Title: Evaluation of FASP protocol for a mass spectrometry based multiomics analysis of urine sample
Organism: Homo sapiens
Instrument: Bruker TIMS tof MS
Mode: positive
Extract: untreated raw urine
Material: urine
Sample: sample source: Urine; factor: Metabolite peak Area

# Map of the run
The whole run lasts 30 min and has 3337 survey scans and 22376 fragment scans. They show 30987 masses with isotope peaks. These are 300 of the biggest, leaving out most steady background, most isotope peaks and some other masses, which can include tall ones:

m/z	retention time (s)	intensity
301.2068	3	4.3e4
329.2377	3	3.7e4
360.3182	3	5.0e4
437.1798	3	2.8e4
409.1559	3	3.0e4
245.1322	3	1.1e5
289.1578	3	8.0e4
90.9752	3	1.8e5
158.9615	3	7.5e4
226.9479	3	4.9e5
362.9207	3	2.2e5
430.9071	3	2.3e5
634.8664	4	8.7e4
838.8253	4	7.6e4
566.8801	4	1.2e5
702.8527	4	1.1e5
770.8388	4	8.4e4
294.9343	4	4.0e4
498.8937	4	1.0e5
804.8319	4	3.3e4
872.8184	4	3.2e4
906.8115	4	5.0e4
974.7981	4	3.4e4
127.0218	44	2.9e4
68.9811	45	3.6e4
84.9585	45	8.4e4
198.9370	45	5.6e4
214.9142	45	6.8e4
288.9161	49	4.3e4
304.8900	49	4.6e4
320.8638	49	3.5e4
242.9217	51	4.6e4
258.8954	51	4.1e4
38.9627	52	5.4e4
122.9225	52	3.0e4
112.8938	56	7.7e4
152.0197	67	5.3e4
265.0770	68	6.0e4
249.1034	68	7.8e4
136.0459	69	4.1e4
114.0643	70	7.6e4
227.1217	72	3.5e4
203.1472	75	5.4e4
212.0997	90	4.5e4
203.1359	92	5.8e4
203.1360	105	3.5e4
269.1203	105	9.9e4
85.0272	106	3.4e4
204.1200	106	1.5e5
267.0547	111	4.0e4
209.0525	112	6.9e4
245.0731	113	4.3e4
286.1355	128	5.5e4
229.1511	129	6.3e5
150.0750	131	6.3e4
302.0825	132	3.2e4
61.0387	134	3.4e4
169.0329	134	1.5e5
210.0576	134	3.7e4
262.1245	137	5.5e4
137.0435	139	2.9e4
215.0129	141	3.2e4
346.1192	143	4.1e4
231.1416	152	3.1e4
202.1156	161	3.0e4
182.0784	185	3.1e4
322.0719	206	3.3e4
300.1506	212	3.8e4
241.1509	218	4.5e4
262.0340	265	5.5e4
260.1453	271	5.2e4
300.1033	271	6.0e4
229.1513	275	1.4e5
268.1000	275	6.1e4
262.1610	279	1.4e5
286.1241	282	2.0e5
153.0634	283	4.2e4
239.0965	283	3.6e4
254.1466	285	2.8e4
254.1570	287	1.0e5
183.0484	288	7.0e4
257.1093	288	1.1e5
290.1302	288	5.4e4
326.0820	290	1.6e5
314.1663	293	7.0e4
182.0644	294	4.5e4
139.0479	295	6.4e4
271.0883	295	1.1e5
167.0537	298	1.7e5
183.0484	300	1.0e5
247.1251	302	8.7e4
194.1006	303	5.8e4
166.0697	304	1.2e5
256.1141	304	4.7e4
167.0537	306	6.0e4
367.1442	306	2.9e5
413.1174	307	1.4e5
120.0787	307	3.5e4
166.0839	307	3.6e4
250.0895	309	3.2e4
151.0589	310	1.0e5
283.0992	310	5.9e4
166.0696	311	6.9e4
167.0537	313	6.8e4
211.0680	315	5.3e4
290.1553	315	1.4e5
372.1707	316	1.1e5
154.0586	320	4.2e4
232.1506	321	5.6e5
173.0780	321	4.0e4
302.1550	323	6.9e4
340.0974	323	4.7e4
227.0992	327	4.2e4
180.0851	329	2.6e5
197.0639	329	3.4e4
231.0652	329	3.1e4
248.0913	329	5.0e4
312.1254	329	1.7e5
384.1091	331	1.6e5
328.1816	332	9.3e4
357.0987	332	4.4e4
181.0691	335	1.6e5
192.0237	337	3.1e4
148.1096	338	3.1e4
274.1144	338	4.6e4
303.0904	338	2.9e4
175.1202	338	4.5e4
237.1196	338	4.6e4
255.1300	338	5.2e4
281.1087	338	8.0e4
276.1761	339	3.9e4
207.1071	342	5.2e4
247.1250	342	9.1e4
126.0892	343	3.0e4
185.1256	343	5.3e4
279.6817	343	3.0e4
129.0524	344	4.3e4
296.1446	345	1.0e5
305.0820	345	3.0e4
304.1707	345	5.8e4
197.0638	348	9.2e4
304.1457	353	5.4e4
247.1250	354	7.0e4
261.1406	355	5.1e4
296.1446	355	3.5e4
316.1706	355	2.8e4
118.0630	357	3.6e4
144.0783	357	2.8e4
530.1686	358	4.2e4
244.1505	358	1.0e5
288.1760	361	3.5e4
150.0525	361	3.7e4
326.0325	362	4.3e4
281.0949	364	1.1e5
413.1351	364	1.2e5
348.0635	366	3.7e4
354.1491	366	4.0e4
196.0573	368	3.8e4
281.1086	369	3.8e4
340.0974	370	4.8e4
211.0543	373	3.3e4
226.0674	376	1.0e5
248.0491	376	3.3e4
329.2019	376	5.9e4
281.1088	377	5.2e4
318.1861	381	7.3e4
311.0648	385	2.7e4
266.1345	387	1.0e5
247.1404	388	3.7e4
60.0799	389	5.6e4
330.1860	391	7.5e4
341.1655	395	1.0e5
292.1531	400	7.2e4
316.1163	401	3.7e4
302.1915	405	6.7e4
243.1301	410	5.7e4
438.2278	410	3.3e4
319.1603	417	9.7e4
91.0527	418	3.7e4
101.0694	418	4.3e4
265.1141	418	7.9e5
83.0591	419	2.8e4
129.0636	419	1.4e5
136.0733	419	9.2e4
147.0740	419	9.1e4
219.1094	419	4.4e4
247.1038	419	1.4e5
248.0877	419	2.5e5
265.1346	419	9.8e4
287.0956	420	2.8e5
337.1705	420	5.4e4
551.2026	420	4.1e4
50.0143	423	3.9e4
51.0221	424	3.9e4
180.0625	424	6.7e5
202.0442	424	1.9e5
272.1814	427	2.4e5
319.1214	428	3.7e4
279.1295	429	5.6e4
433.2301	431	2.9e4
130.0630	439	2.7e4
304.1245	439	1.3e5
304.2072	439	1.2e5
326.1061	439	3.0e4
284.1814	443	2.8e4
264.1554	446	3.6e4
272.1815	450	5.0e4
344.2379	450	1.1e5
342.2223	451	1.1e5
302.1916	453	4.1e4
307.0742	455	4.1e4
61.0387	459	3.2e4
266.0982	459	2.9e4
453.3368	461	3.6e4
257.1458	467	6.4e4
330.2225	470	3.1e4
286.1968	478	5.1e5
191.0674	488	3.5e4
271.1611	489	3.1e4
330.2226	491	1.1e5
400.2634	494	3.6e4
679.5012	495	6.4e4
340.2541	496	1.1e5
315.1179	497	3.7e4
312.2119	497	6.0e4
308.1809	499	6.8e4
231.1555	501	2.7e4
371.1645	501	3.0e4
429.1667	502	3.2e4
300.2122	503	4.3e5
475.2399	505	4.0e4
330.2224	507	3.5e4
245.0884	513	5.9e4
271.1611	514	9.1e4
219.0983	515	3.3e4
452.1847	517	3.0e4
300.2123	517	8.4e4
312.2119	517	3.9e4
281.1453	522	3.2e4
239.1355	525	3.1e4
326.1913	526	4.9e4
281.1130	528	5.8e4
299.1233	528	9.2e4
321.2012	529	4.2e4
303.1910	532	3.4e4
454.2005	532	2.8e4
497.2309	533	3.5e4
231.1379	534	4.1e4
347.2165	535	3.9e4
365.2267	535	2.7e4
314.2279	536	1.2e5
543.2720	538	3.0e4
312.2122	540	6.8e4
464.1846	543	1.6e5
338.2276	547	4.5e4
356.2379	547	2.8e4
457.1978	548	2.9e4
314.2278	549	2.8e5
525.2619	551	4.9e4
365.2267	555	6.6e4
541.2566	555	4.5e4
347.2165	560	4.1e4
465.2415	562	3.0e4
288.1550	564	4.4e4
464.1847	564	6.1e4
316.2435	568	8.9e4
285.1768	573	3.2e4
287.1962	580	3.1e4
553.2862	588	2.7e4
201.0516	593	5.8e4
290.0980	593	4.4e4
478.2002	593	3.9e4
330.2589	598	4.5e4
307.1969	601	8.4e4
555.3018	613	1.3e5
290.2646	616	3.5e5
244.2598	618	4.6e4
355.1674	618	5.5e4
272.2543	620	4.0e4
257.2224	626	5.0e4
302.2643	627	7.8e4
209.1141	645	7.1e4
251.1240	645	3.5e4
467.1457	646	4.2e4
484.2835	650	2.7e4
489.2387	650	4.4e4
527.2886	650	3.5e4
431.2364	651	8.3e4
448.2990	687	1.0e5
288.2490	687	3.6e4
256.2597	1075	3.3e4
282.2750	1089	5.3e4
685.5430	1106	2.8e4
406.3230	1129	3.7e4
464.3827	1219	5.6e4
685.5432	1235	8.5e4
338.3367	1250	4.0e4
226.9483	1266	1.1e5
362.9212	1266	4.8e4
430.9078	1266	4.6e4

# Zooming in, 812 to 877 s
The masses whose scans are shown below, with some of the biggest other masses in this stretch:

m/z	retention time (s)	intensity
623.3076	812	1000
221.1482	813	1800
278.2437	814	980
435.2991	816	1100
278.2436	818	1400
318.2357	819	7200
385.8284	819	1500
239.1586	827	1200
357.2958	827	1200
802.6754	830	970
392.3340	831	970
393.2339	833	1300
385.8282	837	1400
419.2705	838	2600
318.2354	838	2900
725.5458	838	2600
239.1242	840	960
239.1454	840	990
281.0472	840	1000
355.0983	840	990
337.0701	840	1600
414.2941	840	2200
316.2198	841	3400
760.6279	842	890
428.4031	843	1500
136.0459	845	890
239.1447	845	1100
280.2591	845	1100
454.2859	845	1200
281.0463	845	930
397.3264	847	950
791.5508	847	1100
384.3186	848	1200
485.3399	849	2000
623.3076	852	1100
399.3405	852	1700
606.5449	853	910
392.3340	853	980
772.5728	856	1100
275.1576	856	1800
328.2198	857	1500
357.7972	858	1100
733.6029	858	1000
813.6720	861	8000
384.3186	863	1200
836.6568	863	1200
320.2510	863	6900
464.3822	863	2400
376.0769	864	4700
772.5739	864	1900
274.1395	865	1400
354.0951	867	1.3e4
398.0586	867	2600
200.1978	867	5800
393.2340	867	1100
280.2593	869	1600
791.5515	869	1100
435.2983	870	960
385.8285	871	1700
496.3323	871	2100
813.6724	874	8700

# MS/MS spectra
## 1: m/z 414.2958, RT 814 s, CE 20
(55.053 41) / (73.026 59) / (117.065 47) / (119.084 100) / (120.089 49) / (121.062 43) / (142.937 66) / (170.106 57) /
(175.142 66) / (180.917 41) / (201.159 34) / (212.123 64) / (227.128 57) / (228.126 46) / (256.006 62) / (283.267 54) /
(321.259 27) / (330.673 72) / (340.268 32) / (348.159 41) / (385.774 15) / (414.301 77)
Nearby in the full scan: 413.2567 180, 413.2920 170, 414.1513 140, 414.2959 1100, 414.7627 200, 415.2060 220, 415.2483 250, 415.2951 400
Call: Tentative composition C26H40NO3+. A better scan would help confirm this. Much of the strong signal is not assigned to this ion.

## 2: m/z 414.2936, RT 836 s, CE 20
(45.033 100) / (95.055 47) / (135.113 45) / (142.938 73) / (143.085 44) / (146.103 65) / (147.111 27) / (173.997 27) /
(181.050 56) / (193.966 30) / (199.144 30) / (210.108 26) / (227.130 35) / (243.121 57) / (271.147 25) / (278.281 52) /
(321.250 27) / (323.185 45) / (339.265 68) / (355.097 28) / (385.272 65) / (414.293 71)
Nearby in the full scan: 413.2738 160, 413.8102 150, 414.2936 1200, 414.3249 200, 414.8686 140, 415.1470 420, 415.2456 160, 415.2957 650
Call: Neutral losses: C2H5NO2 to 339.265. Low-mass fragments fit 45.033 C2H5O+. No confident formula. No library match.

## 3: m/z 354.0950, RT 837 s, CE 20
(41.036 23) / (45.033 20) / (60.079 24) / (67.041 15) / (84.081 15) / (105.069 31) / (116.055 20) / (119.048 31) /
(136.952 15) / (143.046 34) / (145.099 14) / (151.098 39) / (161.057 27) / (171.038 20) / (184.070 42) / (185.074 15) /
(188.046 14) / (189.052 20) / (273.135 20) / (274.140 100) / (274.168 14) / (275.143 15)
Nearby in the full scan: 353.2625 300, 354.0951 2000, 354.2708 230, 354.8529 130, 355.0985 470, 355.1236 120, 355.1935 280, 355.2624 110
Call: Neutral losses: SO3 to 274.140. Low-mass fragments fit 84.081 C5H10N+, 60.079 C3H10N+, 45.033 C2H5O+. Tentative formulas, best first: C11H20N3O8S+, score 0.14. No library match.

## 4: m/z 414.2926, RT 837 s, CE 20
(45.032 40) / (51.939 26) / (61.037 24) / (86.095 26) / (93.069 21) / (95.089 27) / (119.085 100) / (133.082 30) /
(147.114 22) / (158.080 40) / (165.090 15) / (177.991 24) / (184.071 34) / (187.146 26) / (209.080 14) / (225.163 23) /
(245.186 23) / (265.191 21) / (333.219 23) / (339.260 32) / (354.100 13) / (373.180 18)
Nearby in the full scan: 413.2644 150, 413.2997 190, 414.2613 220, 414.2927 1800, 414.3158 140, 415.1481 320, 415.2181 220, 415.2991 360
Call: Neutral losses: C2H5NO2 to 339.260. Low-mass fragments fit 86.095 C5H12N+, 45.032 C2H5O+. Tentative formulas, best first: C21H40N3O5+, score 0.16. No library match.

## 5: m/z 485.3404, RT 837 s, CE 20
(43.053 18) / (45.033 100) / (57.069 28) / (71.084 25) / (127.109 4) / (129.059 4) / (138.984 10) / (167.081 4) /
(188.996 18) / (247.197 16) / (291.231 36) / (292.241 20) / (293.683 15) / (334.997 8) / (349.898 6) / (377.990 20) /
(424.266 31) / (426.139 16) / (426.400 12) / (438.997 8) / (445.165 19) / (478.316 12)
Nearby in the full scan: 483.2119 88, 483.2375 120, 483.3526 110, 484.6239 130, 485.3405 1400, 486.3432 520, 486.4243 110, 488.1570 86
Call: Low-mass fragments fit 71.084 C5H11+, 57.069 C4H9+, 45.033 C2H5O+, 43.053 C3H7+. No confident formula. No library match.

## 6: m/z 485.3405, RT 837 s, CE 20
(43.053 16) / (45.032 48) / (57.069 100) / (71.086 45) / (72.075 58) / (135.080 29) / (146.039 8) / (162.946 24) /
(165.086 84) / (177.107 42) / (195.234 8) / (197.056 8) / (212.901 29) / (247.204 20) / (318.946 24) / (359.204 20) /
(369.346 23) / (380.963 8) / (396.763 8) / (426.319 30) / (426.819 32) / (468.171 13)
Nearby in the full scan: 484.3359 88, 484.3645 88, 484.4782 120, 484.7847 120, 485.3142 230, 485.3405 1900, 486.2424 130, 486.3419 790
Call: Low-mass fragments fit 71.086 C5H11+, 57.069 C4H9+, 45.032 C2H5O+, 43.053 C3H7+. No confident formula. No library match.

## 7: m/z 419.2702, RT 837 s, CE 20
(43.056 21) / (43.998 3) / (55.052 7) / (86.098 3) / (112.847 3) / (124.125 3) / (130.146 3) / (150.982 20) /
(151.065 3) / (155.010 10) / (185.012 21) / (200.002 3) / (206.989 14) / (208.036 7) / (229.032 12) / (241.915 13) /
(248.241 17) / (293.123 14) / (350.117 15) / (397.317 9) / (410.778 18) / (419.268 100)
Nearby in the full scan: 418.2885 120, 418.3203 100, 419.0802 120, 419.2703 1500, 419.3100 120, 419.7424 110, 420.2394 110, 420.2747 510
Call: Low-mass fragments fit 86.098 C5H12N+, 55.052 C4H7+. No confident formula. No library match.

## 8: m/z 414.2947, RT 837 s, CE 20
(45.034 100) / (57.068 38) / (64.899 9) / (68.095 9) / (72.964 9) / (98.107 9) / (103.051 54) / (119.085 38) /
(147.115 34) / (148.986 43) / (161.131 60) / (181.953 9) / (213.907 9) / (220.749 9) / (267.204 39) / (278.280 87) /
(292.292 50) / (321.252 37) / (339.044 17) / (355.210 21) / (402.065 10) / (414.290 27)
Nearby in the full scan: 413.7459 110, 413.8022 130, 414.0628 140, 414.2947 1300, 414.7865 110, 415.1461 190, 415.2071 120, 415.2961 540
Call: Tentative composition C26H40NO3+. This ion alone may not settle the call.
Assigned peaks:
45.034: C2H5O+
57.068: C4H9+
119.085: C9H11+
147.115: C11H15+
161.131: C12H17+
278.280: C19H36N+ (C7H4O3 lost)

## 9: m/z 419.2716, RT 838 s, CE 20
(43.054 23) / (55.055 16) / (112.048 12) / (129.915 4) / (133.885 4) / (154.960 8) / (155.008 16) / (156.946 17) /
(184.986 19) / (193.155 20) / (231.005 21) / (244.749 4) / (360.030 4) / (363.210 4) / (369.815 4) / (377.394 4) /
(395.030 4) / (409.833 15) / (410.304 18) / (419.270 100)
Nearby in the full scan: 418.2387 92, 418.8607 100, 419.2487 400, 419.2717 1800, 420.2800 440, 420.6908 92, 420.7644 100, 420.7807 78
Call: Neutral losses: C4H8 to 363.210. Low-mass fragments fit 112.048 C4H6N3O+, 55.055 C4H7+, 43.054 C3H7+. No confident formula. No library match.

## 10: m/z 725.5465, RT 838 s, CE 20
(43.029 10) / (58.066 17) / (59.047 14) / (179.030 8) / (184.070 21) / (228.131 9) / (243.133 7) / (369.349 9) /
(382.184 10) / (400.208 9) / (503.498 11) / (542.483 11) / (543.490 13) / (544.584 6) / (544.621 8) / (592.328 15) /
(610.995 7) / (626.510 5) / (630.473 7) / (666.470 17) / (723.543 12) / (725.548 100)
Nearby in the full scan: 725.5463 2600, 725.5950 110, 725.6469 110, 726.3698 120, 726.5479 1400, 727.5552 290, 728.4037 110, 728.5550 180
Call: Tentatively the lipid SM 36:4;O2 (C41H77N2O6P, [M+H]+). A better scan would help confirm this.
Assigned peaks:
58.066: C3H8N+
59.047: C3H7O+
184.070: C5H15NO4P+
544.584: C38H74N+ (C3H4NO6P lost)

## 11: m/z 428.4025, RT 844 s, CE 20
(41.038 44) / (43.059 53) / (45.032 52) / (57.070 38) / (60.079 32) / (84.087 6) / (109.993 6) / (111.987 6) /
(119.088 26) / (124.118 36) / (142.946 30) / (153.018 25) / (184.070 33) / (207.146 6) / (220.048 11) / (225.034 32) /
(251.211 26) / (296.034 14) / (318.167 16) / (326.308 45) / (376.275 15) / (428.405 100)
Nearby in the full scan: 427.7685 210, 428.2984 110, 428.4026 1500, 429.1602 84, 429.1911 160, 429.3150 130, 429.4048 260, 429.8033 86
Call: Low-mass fragments fit 60.079 C3H10N+, 57.070 C4H9+, 45.032 C2H5O+, 41.038 C3H5+. No confident formula. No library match.

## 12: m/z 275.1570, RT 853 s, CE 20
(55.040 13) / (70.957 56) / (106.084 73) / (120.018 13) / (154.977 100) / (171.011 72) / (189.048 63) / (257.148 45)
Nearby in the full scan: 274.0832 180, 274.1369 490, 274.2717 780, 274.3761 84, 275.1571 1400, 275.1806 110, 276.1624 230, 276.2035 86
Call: Neutral losses: H2O to 257.148. Low-mass fragments fit 106.084 C4H12NO2+. No confident formula. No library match.

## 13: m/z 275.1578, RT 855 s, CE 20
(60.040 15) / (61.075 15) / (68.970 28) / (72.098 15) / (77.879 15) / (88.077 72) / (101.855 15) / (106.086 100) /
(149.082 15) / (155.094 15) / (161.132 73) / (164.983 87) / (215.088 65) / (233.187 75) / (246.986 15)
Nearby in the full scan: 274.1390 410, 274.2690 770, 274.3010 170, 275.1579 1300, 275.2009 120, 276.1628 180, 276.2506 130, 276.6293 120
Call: Tentative composition C12H23N2O5+. This spectrum alone may not be enough to confirm it. Much of the strong signal is not assigned to this ion.

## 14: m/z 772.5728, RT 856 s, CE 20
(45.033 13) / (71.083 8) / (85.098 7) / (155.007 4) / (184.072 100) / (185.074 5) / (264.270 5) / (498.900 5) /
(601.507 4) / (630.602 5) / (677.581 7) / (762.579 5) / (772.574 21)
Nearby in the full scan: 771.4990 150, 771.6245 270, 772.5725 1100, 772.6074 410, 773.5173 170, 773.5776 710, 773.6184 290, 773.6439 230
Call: Tentative composition C43H83NO8P+.
Assigned peaks:
45.033: C2H5O+
71.083: C5H11+
184.072: C5H15NO4P+
264.270: C18H34N+
772.574: C43H83NO8P+ precursor

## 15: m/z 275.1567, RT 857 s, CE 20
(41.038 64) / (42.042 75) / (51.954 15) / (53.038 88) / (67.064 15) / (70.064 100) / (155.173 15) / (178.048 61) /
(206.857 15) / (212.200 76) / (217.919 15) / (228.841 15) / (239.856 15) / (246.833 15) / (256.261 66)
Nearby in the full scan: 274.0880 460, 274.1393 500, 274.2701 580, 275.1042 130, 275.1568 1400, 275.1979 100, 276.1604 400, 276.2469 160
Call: Low-mass fragments fit 70.064 C4H8N+, 41.038 C3H5+. Possible markers: 70.064 (proline immonium). No confident formula. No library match.

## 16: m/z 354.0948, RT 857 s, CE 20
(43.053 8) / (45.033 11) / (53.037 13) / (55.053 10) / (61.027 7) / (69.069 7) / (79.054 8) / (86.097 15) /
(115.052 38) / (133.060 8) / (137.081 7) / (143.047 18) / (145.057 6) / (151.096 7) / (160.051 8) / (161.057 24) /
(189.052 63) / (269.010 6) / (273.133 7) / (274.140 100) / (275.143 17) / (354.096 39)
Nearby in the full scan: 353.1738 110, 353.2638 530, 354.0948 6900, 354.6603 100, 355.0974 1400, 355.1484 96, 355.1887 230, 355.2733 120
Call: Likely formula C16H19NO6S ([M+H]+, ion C16H20NO6S+).
Assigned peaks:
43.053: C3H7+
45.033: C2H5O+
53.037: C4H5+
55.053: C4H7+
61.027: C2H5O2+
69.069: C5H9+
79.054: C6H7+
86.097: C5H12N+
115.052: C9H7+
137.081: C5H13O4+
143.047: C10H7O+
151.096: C6H15O4+
161.057: C10H9O2+ (C6H11NO4S lost)
189.052: C11H9O3+ (C5H11NO3S lost)
269.010: C11H9O6S+ (C5H11N lost)
274.140: C16H20NO3+ (SO3 lost)
354.096: C16H20NO6S+ precursor
Chance of each structure for C16H19NO6S [M+H]+:
0.07 O=C(C=CC=Cc1ccc(O)c(OS(=O)(=O)O)c1)N1CCCCC1 (in silico)
0.04 O=C(C=CC=Cc1ccc(OS(=O)(=O)O)c(O)c1)N1CCCCC1 (in silico)
0.89 not listed

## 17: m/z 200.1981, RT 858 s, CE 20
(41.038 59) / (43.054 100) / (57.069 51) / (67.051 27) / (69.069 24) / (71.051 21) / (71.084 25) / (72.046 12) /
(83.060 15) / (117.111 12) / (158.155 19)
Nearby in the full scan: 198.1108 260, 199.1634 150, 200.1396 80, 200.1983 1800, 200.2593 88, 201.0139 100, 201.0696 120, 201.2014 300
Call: Likely formula C12H25NO ([M+H]+, ion C12H26NO+).
Assigned peaks:
41.038: C3H5+ (C9H21NO lost)
43.054: C3H7+ (C9H19NO lost)
57.069: C4H9+ (C8H17NO lost)
69.069: C5H9+ (C7H17NO lost)
71.084: C5H11+ (C7H15NO lost)
72.046: C3H6NO+ (C9H20 lost)
Chance of each structure for C12H25NO [M+H]+:
0.10 Dodecanamide, CCCCCCCCCCCC(N)=O
0.90 not listed

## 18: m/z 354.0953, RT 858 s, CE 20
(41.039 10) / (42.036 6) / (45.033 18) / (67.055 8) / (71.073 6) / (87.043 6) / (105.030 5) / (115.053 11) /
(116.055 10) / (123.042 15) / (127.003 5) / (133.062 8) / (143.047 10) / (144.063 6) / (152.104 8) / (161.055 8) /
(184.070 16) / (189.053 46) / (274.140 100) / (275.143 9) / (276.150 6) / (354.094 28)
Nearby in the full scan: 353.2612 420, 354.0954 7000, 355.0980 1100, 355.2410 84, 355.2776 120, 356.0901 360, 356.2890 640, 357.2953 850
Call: Likely formula C16H19NO6S ([M+H]+, ion C16H20NO6S+).
Assigned peaks:
41.039: C3H5+
45.033: C2H5O+
67.055: C5H7+
87.043: C4H7O2+
115.053: C9H7+
123.042: C7H7O2+
127.003: C5H3O4+
133.062: C9H9O+
143.047: C10H7O+
189.053: C11H9O3+ (C5H11NO3S lost)
274.140: C16H20NO3+ (SO3 lost)
Chance of each structure for C16H19NO6S [M+H]+:
0.07 O=C(C=CC=Cc1ccc(O)c(OS(=O)(=O)O)c1)N1CCCCC1 (in silico)
0.04 O=C(C=CC=Cc1ccc(OS(=O)(=O)O)c(O)c1)N1CCCCC1 (in silico)
0.89 not listed

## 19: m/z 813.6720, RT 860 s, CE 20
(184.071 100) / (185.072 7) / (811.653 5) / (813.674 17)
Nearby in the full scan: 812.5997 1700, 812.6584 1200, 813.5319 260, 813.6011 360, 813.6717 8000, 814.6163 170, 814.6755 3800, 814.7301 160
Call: Lipid SM 42:2;O2 (C47H93N2O6P, [M+H]+); chains and positions are not fixed.
Assigned peaks:
184.071: C5H15NO4P+
813.674: C47H94N2O6P+ precursor

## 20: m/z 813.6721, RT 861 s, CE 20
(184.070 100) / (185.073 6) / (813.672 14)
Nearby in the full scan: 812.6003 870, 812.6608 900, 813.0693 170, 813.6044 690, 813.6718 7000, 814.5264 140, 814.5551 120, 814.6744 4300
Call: Lipid SM 42:2;O2 (C47H93N2O6P, [M+H]+); chains and positions are not fixed.
Assigned peaks:
184.070: C5H15NO4P+
813.672: C47H94N2O6P+ precursor

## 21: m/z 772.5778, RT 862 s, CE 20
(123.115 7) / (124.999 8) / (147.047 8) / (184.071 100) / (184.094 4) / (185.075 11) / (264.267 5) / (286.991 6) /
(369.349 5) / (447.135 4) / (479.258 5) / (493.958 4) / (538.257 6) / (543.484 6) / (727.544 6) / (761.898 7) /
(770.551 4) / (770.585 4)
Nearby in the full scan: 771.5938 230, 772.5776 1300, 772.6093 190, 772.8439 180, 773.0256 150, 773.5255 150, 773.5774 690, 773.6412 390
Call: The ion is C43H83NO8P+. Class: Glycerophospholipids.
Assigned peaks:
123.115: C9H15+
124.999: C2H6O4P+
184.071: C5H15NO4P+
184.094: C9H14NO3+
264.267: C18H34N+
369.349: C27H45+

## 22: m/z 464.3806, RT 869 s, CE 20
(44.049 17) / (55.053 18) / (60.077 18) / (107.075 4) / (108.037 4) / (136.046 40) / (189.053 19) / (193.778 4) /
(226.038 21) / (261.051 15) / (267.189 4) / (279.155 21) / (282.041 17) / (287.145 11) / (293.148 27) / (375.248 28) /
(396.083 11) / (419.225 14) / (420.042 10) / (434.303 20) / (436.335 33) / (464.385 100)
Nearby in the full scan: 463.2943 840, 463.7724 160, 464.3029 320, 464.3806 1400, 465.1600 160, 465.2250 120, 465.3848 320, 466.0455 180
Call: Low-mass fragments fit 55.053 C4H7+, 44.049 C2H6N+. No confident formula. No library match.

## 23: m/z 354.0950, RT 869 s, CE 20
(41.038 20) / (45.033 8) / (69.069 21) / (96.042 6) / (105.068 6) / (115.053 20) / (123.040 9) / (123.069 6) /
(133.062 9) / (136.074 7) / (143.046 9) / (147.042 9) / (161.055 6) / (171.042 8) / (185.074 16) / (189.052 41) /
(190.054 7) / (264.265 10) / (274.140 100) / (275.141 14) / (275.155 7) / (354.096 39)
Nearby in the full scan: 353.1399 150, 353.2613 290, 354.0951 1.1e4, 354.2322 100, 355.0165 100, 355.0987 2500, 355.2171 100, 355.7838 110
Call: Likely formula C16H19NO6S ([M+H]+, ion C16H20NO6S+).
Assigned peaks:
41.038: C3H5+
45.033: C2H5O+
69.069: C5H9+
96.042: C5H6NO+
105.068: C8H9+
115.053: C9H7+
136.074: C8H10NO+
147.042: C9H7O2+
171.042: C11H7O2+ (C5H13NO4S lost)
189.052: C11H9O3+ (C5H11NO3S lost)
274.140: C16H20NO3+ (SO3 lost)
354.096: C16H20NO6S+ precursor
Chance of each structure for C16H19NO6S [M+H]+:
0.07 O=C(C=CC=Cc1ccc(O)c(OS(=O)(=O)O)c1)N1CCCCC1 (in silico)
0.04 O=C(C=CC=Cc1ccc(OS(=O)(=O)O)c(O)c1)N1CCCCC1 (in silico)
0.89 not listed

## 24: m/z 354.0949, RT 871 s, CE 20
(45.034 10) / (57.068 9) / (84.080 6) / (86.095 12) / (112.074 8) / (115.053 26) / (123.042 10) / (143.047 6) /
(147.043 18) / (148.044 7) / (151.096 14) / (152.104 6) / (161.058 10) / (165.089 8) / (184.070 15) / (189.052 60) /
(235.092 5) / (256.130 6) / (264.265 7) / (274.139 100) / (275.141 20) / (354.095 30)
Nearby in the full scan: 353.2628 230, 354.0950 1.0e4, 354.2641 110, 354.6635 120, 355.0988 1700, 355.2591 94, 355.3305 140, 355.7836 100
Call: Likely formula C16H19NO6S ([M+H]+, ion C16H20NO6S+).
Assigned peaks:
45.034: C2H5O+
57.068: C4H9+
84.080: C5H10N+
86.095: C5H12N+
112.074: C6H10NO+
115.053: C9H7+
123.042: C7H7O2+
143.047: C10H7O+
147.043: C9H7O2+
151.096: C6H15O4+
161.058: C10H9O2+ (C6H11NO4S lost)
165.089: C10H13O2+ (C6H7NO4S lost)
189.052: C11H9O3+ (C5H11NO3S lost)
256.130: C16H18NO2+ (H2O4S lost)
274.139: C16H20NO3+ (SO3 lost)
354.095: C16H20NO6S+ precursor
Chance of each structure for C16H19NO6S [M+H]+:
0.07 O=C(C=CC=Cc1ccc(O)c(OS(=O)(=O)O)c1)N1CCCCC1 (in silico)
0.04 O=C(C=CC=Cc1ccc(OS(=O)(=O)O)c(O)c1)N1CCCCC1 (in silico)
0.89 not listed

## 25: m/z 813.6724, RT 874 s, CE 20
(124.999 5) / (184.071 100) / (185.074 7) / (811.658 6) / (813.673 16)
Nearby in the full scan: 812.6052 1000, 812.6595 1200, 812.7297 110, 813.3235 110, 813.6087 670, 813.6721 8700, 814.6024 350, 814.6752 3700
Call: Lipid SM 42:2;O2 (C47H93N2O6P, [M+H]+); chains and positions are not fixed.
Assigned peaks:
184.071: C5H15NO4P+
813.673: C47H94N2O6P+ precursor

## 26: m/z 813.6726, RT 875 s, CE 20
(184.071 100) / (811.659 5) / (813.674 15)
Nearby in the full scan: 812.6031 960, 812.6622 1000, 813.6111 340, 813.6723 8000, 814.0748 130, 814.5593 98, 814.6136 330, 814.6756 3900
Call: Lipid SM 42:2;O2 (C47H93N2O6P, [M+H]+); chains and positions are not fixed.
Assigned peaks:
184.071: C5H15NO4P+
813.674: C47H94N2O6P+ precursor

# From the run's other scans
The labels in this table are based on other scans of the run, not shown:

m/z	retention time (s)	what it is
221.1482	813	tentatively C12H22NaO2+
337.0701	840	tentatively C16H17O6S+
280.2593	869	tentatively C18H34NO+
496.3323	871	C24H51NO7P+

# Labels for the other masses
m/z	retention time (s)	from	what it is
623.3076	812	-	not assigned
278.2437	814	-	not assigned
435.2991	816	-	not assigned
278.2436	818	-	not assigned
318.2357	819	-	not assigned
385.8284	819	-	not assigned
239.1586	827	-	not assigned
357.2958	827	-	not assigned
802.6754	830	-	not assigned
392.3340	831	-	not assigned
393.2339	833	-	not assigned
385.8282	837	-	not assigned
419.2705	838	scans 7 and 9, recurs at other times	not assigned (perhaps background, or a peak's tail)
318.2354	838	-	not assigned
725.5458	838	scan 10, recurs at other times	tentatively SM 36:4;O2, C41H77N2O6P [M+H]+ (perhaps background, or a peak's tail)
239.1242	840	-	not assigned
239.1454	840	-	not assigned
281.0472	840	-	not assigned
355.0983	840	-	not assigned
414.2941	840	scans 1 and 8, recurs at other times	tentatively C26H40NO3+ (the spectrum may be mixed) (perhaps background, or a peak's tail)
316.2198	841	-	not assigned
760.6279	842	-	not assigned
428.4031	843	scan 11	not assigned
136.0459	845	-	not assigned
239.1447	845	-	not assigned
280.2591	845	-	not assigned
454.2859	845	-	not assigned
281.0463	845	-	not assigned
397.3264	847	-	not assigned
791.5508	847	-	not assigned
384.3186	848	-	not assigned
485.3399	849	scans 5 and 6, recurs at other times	not assigned (perhaps background, or a peak's tail)
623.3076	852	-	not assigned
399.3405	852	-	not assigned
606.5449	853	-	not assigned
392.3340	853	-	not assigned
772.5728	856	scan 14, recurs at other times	tentatively C43H83NO8P+ (perhaps background, or a peak's tail)
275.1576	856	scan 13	tentatively C12H23N2O5+ (the spectrum may be mixed)
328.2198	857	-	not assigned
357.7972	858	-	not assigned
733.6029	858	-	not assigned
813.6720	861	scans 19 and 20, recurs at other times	SM 42:2;O2, C47H93N2O6P [M+H]+ (perhaps background, or a peak's tail)
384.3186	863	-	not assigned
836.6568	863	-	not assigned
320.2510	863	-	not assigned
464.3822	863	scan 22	not assigned
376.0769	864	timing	probably [M+Na]+ of the molecule that gives 354.0951 (C16H19NO6S)
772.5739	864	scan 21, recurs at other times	C43H83NO8P+ (perhaps background, or a peak's tail)
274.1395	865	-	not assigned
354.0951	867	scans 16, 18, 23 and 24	probably C16H19NO6S [M+H]+
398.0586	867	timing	probably [M+2Na-H]+ of the molecule that gives 354.0951 (C16H19NO6S)
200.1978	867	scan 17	probably C12H25NO [M+H]+
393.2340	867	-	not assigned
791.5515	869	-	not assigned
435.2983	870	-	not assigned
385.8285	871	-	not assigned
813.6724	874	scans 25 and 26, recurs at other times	SM 42:2;O2, C47H93N2O6P [M+H]+ (perhaps background, or a peak's tail)

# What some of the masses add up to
- At 867 s, 3 masses probably come from one molecule, C16H19NO6S: 354.0951 [M+H]+, 376.0769 [M+Na]+ and 398.0586 [M+2Na-H]+.